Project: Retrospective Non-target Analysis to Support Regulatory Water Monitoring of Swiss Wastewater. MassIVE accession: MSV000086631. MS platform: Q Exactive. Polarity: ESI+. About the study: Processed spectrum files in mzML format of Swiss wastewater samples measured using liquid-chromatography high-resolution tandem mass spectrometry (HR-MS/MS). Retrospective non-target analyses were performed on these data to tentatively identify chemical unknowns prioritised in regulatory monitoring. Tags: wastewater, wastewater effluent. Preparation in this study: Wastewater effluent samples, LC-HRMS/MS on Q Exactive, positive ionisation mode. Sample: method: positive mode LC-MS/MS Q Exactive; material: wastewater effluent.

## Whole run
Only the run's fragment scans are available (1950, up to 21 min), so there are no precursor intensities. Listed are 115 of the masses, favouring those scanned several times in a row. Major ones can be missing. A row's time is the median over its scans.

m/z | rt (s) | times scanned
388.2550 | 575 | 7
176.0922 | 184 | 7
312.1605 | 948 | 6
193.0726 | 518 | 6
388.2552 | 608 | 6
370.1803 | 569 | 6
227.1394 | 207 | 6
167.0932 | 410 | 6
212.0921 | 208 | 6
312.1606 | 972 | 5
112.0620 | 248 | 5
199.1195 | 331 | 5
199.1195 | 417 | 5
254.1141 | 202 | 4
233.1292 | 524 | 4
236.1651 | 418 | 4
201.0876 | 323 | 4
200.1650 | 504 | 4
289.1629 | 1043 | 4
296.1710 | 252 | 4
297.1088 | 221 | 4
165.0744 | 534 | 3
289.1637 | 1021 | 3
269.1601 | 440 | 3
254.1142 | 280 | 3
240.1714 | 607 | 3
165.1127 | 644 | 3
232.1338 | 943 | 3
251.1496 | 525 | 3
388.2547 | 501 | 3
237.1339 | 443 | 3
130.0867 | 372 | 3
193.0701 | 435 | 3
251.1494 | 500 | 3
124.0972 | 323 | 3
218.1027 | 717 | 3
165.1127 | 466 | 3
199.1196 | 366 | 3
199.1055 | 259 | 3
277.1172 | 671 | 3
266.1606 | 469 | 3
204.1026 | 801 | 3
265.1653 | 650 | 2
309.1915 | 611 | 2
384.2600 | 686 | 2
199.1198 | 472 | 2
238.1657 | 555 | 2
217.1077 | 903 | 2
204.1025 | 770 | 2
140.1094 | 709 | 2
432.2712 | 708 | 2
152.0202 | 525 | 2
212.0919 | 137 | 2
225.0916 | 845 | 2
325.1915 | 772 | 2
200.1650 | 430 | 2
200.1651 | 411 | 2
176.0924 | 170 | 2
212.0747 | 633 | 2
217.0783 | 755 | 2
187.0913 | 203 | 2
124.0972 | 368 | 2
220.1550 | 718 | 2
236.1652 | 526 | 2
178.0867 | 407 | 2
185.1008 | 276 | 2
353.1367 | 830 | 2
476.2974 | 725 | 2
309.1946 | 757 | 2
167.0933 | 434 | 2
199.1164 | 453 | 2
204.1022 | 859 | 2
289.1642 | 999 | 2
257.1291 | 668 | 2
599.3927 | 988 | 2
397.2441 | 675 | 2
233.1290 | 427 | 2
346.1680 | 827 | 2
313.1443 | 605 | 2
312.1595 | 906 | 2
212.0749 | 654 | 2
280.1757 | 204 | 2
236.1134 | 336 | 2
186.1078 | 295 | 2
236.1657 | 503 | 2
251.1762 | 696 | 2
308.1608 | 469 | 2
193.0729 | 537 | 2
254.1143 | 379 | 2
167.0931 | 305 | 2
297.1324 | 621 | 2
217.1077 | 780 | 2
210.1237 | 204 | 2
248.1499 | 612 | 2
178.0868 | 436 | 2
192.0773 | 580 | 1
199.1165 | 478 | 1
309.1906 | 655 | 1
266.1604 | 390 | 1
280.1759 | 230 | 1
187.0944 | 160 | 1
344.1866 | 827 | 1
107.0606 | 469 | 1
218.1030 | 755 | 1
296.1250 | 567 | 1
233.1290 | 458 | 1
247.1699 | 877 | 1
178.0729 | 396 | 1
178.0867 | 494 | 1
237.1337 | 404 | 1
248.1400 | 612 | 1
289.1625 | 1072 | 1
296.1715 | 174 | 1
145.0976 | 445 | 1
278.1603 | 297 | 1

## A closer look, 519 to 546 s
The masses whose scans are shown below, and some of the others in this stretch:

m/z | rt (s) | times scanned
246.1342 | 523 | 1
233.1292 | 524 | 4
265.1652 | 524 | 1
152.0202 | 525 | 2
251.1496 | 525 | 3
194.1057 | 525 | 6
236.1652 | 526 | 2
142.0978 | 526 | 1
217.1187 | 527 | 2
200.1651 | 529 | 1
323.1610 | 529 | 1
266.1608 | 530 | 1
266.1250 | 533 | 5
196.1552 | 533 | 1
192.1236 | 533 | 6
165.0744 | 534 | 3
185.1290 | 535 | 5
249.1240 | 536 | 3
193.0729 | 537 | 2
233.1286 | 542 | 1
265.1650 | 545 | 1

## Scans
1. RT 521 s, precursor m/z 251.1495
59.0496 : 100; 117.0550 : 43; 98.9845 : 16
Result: Ion C11H23O6+, likely [M+H]+ of C11H22O6; structure open.
Fragment ions: m/z 117.0550 C5H9O3+; m/z 59.0496 C3H7O+

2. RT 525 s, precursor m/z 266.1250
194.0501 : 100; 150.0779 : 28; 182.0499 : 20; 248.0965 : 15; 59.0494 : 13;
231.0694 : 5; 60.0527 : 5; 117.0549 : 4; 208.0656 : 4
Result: The ion is C11H16N5O3+. A better scan would help confirm this. Much of the strong signal is not assigned to this ion.

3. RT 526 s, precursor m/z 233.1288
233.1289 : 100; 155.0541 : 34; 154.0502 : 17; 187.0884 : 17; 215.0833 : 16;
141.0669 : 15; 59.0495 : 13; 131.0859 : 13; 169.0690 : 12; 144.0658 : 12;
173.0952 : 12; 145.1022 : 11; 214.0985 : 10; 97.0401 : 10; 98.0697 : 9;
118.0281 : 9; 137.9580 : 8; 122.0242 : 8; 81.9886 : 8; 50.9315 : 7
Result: Best ion formula, uncertain: C13H17N2O2+. A better scan would help confirm this.

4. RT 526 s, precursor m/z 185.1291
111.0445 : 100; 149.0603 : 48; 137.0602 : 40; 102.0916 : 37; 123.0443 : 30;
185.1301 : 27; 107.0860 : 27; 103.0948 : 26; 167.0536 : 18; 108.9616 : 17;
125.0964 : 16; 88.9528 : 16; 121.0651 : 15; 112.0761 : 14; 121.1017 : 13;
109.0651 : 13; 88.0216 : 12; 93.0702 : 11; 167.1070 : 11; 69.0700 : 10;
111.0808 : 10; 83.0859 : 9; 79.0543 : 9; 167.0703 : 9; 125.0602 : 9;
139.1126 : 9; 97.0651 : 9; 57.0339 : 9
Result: Best ion formula, uncertain: C9H17N2O2+.
Fragment ions: m/z 185.1301 C9H17N2O2+ (precursor); m/z 125.0964 C8H13O+; m/z 125.0602 C7H9O2+; m/z 121.0651 C8H9O+; m/z 112.0761 C6H10NO+; m/z 111.0808 C7H11O+; m/z 111.0445 C6H7O2+; m/z 109.0651 C7H9O+; m/z 107.0860 C8H11+; m/z 102.0916 C5H12NO+; m/z 97.0651 C6H9O+; m/z 93.0702 C7H9+; m/z 83.0859 C6H11+; m/z 79.0543 C6H7+; m/z 69.0700 C5H9+; m/z 57.0339 C3H5O+

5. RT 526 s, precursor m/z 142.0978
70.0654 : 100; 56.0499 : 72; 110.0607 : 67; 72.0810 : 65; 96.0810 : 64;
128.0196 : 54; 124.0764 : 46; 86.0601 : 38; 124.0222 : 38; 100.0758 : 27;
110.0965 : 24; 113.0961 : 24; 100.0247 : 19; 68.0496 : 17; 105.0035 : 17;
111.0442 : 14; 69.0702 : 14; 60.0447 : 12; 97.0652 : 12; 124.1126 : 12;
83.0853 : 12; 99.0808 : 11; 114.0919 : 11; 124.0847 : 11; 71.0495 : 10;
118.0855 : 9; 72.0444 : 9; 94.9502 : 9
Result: Ion C6H12N3O+, likely [M+H]+ of C6H11N3O; structure open.

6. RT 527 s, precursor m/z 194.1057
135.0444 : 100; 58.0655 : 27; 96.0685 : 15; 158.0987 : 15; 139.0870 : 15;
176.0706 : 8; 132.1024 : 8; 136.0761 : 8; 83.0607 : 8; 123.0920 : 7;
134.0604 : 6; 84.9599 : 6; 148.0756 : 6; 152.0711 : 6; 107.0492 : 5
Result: Low-mass fragments fit 152.0711 C8H10NO2+, 139.0870 C7H11N2O+, 136.0761 C8H10NO+, 123.0920 C7H11N2+, 83.0607 C4H7N2+, 58.0655 C3H8N+. No confident formula. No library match.

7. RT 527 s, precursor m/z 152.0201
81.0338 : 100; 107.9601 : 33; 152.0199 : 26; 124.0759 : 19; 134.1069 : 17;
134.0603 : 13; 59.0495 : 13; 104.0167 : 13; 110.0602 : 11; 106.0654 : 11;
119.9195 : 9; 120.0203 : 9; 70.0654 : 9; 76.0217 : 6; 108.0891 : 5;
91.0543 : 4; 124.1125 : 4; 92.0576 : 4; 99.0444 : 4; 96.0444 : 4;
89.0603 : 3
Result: Best ion formula, uncertain: C4H10NOS2+. A better scan would help confirm this.

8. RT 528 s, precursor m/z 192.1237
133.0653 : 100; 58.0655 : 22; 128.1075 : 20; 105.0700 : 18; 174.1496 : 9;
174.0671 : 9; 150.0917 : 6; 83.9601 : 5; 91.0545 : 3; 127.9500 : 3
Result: Best ion formula, uncertain: C8H18NO4+. The call may need more than this one scan.

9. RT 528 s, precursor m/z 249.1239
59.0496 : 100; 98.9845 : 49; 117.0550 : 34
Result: Low-mass fragments fit 117.0550 C5H9O3+, 59.0496 C3H7O+. No confident formula. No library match.

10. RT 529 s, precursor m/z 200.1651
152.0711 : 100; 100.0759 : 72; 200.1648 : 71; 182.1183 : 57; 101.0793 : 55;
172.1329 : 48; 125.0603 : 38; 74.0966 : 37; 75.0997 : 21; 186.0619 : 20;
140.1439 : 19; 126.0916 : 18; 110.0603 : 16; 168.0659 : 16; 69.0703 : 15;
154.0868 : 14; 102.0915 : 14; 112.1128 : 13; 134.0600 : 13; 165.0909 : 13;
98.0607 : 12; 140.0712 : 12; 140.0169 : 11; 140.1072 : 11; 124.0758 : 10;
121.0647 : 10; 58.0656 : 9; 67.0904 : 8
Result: Best ion formula, uncertain: C11H22NO2+.

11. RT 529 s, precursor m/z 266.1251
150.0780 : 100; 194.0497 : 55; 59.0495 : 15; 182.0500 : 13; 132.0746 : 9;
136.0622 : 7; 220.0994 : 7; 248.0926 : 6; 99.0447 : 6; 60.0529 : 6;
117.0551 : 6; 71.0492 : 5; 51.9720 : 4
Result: Ion C11H16N5O3+, likely [M+H]+ of C11H15N5O3; structure open. Class: Purine nucleosides. A better scan would help confirm this.
Candidates for C11H15N5O3 [M+H]+, with the chance of each: 0.18 N6-Methyl-deoxyadenosine, CNc1ncnc2c1ncn2C1CC(O)C(CO)O1; 0.82 not listed
Fragment ions: m/z 150.0780 C6H8N5+; m/z 136.0622 C5H6N5+; m/z 117.0551 C5H9O3+; m/z 99.0447 C5H7O2+; m/z 71.0492 C4H7O+; m/z 59.0495 C3H7O+

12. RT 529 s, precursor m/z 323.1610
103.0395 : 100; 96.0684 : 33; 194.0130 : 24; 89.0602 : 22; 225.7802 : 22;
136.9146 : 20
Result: Best ion formula, uncertain: C16H23N2O5+.
Fragment ions: m/z 103.0395 C4H7O3+; m/z 89.0602 C4H9O2+

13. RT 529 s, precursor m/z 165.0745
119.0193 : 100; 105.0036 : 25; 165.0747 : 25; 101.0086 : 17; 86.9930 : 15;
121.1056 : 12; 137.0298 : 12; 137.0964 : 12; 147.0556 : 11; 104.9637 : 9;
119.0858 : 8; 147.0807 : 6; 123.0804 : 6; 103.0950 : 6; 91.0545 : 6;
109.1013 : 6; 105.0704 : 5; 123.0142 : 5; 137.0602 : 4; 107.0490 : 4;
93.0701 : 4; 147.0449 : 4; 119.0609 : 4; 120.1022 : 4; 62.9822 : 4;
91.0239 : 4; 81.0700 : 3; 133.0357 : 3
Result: Low-mass fragments fit 119.0858 C9H11+, 105.0704 C8H9+, 91.0545 C7H7+. No confident formula. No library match.

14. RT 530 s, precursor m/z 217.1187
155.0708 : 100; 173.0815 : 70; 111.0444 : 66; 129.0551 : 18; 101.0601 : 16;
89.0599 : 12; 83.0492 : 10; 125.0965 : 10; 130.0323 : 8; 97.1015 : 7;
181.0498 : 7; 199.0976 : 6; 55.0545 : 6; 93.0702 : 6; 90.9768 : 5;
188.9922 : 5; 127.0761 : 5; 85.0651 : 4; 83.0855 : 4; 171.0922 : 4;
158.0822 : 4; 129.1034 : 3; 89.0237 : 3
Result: Low-mass fragments fit 173.0815 C8H13O4+, 155.0708 C8H11O3+, 129.0551 C6H9O3+, 125.0965 C8H13O+, 111.0444 C6H7O2+, 101.0601 C5H9O2+, 97.1015 C7H13+, 93.0702 C7H9+, 89.0599 C4H9O2+, 83.0492 C5H7O+, 55.0545 C4H7+. No confident formula. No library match.

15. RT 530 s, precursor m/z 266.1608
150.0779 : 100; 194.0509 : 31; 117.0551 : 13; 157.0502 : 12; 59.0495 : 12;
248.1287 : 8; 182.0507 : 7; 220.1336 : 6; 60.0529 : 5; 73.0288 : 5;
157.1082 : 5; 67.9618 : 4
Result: Best ion formula, uncertain: C11H24NO6+. The call may need more than this one scan. Much of the strong signal is not assigned to this ion.

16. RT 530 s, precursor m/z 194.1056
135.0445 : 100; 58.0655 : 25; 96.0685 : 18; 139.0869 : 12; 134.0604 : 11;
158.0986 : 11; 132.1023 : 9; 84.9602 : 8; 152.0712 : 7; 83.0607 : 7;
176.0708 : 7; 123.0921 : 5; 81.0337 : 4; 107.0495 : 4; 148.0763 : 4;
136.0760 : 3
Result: Low-mass fragments fit 152.0712 C8H10NO2+, 139.0869 C7H11N2O+, 83.0607 C4H7N2+, 58.0655 C3H8N+. No confident formula. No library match.

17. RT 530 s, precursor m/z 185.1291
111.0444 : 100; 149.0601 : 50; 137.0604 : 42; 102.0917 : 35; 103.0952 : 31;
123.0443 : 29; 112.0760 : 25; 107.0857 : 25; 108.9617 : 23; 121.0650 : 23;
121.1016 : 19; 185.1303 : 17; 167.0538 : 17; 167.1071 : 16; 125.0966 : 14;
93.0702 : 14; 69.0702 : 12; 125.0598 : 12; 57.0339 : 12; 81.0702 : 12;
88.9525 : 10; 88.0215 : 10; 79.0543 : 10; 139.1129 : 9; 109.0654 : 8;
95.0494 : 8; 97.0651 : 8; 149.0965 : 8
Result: Best ion formula, uncertain: C9H17N2O2+.
Fragment ions: m/z 185.1303 C9H17N2O2+ (precursor); m/z 125.0966 C8H13O+; m/z 125.0598 C7H9O2+; m/z 121.0650 C8H9O+; m/z 112.0760 C6H10NO+; m/z 111.0444 C6H7O2+; m/z 109.0654 C7H9O+; m/z 107.0857 C8H11+; m/z 102.0917 C5H12NO+; m/z 97.0651 C6H9O+; m/z 95.0494 C6H7O+; m/z 93.0702 C7H9+; m/z 81.0702 C6H9+; m/z 79.0543 C6H7+; m/z 69.0702 C5H9+; m/z 57.0339 C3H5O+

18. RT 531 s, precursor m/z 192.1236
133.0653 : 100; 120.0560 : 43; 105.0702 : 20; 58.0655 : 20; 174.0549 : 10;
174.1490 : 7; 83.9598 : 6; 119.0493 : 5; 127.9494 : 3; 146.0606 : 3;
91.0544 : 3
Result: Best ion formula, uncertain: C8H18NO4+. The call may need more than this one scan.

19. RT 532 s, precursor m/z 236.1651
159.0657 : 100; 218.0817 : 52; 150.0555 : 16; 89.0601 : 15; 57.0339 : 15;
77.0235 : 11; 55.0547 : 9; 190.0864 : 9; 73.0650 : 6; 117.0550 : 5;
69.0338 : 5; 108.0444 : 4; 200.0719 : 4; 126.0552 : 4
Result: Low-mass fragments fit 89.0601 C4H9O2+, 73.0650 C4H9O+, 57.0339 C3H5O+, 55.0547 C4H7+. Often a marker: 89.0601 (polyethylene glycol unit); isomers are possible. No confident formula. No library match.

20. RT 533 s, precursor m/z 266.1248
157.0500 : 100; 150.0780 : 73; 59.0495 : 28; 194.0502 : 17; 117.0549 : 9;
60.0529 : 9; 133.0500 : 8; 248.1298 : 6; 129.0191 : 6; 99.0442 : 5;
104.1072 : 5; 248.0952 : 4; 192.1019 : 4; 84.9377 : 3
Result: Best ion formula, uncertain: C11H16N5O3+.

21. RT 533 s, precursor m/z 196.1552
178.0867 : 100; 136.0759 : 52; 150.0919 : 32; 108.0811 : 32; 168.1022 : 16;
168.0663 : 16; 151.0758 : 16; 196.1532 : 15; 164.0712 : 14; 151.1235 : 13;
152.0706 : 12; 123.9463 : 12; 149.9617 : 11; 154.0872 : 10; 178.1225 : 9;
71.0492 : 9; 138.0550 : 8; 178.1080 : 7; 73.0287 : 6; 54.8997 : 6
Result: Low-mass fragments fit 151.1235 C9H15N2+. No confident formula. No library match.

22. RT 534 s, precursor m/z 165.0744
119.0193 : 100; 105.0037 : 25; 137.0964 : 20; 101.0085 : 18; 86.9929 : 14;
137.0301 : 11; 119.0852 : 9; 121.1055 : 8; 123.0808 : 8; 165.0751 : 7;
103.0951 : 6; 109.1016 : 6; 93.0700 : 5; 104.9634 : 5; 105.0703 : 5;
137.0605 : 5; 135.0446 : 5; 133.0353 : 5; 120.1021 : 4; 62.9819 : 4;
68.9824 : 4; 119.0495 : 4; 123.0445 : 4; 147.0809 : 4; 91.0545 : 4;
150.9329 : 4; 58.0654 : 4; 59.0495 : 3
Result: Low-mass fragments fit 105.0703 C8H9+, 93.0700 C7H9+. No confident formula. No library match.

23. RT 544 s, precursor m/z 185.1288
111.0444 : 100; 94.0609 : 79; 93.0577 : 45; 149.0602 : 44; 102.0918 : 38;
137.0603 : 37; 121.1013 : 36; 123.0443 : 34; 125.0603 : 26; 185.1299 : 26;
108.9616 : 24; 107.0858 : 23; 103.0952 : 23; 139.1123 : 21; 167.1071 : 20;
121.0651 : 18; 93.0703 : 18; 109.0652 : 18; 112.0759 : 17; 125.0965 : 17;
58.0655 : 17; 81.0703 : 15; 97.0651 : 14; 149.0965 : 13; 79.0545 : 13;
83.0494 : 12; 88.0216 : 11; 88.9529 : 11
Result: Best ion formula, uncertain: C9H17N2O2+.
Fragment ions: m/z 185.1299 C9H17N2O2+ (precursor); m/z 125.0965 C8H13O+; m/z 125.0603 C7H9O2+; m/z 121.0651 C8H9O+; m/z 112.0759 C6H10NO+; m/z 111.0444 C6H7O2+; m/z 109.0652 C7H9O+; m/z 107.0858 C8H11+; m/z 102.0918 C5H12NO+; m/z 97.0651 C6H9O+; m/z 93.0703 C7H9+; m/z 93.0577 C6H7N+•; m/z 83.0494 C5H7O+; m/z 81.0703 C6H9+; m/z 79.0545 C6H7+; m/z 58.0655 C3H8N+

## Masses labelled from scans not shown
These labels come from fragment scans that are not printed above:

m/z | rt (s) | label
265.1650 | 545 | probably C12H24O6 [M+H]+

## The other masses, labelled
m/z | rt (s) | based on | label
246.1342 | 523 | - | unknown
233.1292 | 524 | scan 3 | tentatively C13H17N2O2+
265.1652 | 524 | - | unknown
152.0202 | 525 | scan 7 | tentatively C4H10NOS2+
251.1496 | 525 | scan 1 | probably C11H22O6 [M+H]+
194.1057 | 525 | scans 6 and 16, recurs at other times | unknown (perhaps background, or a peak's tail)
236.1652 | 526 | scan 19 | unknown
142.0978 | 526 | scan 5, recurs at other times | probably C6H11N3O [M+H]+ (perhaps background, or a peak's tail)
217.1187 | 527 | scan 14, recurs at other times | unknown (perhaps background, or a peak's tail)
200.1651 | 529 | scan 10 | tentatively C11H22NO2+
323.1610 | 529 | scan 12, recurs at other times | tentatively C16H23N2O5+ (perhaps background, or a peak's tail)
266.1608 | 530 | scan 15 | tentatively C11H24NO6+ (the spectrum may be mixed)
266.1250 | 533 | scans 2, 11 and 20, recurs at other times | probably C11H15N5O3 [M+H]+ (perhaps background, or a peak's tail)
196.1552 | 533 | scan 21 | unknown
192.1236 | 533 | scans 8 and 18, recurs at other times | tentatively C8H18NO4+ (perhaps background, or a peak's tail)
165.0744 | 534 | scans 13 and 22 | unknown
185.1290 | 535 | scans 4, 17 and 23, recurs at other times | tentatively C9H17N2O2+ (perhaps background, or a peak's tail)
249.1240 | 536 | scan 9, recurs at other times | unknown (perhaps background, or a peak's tail)
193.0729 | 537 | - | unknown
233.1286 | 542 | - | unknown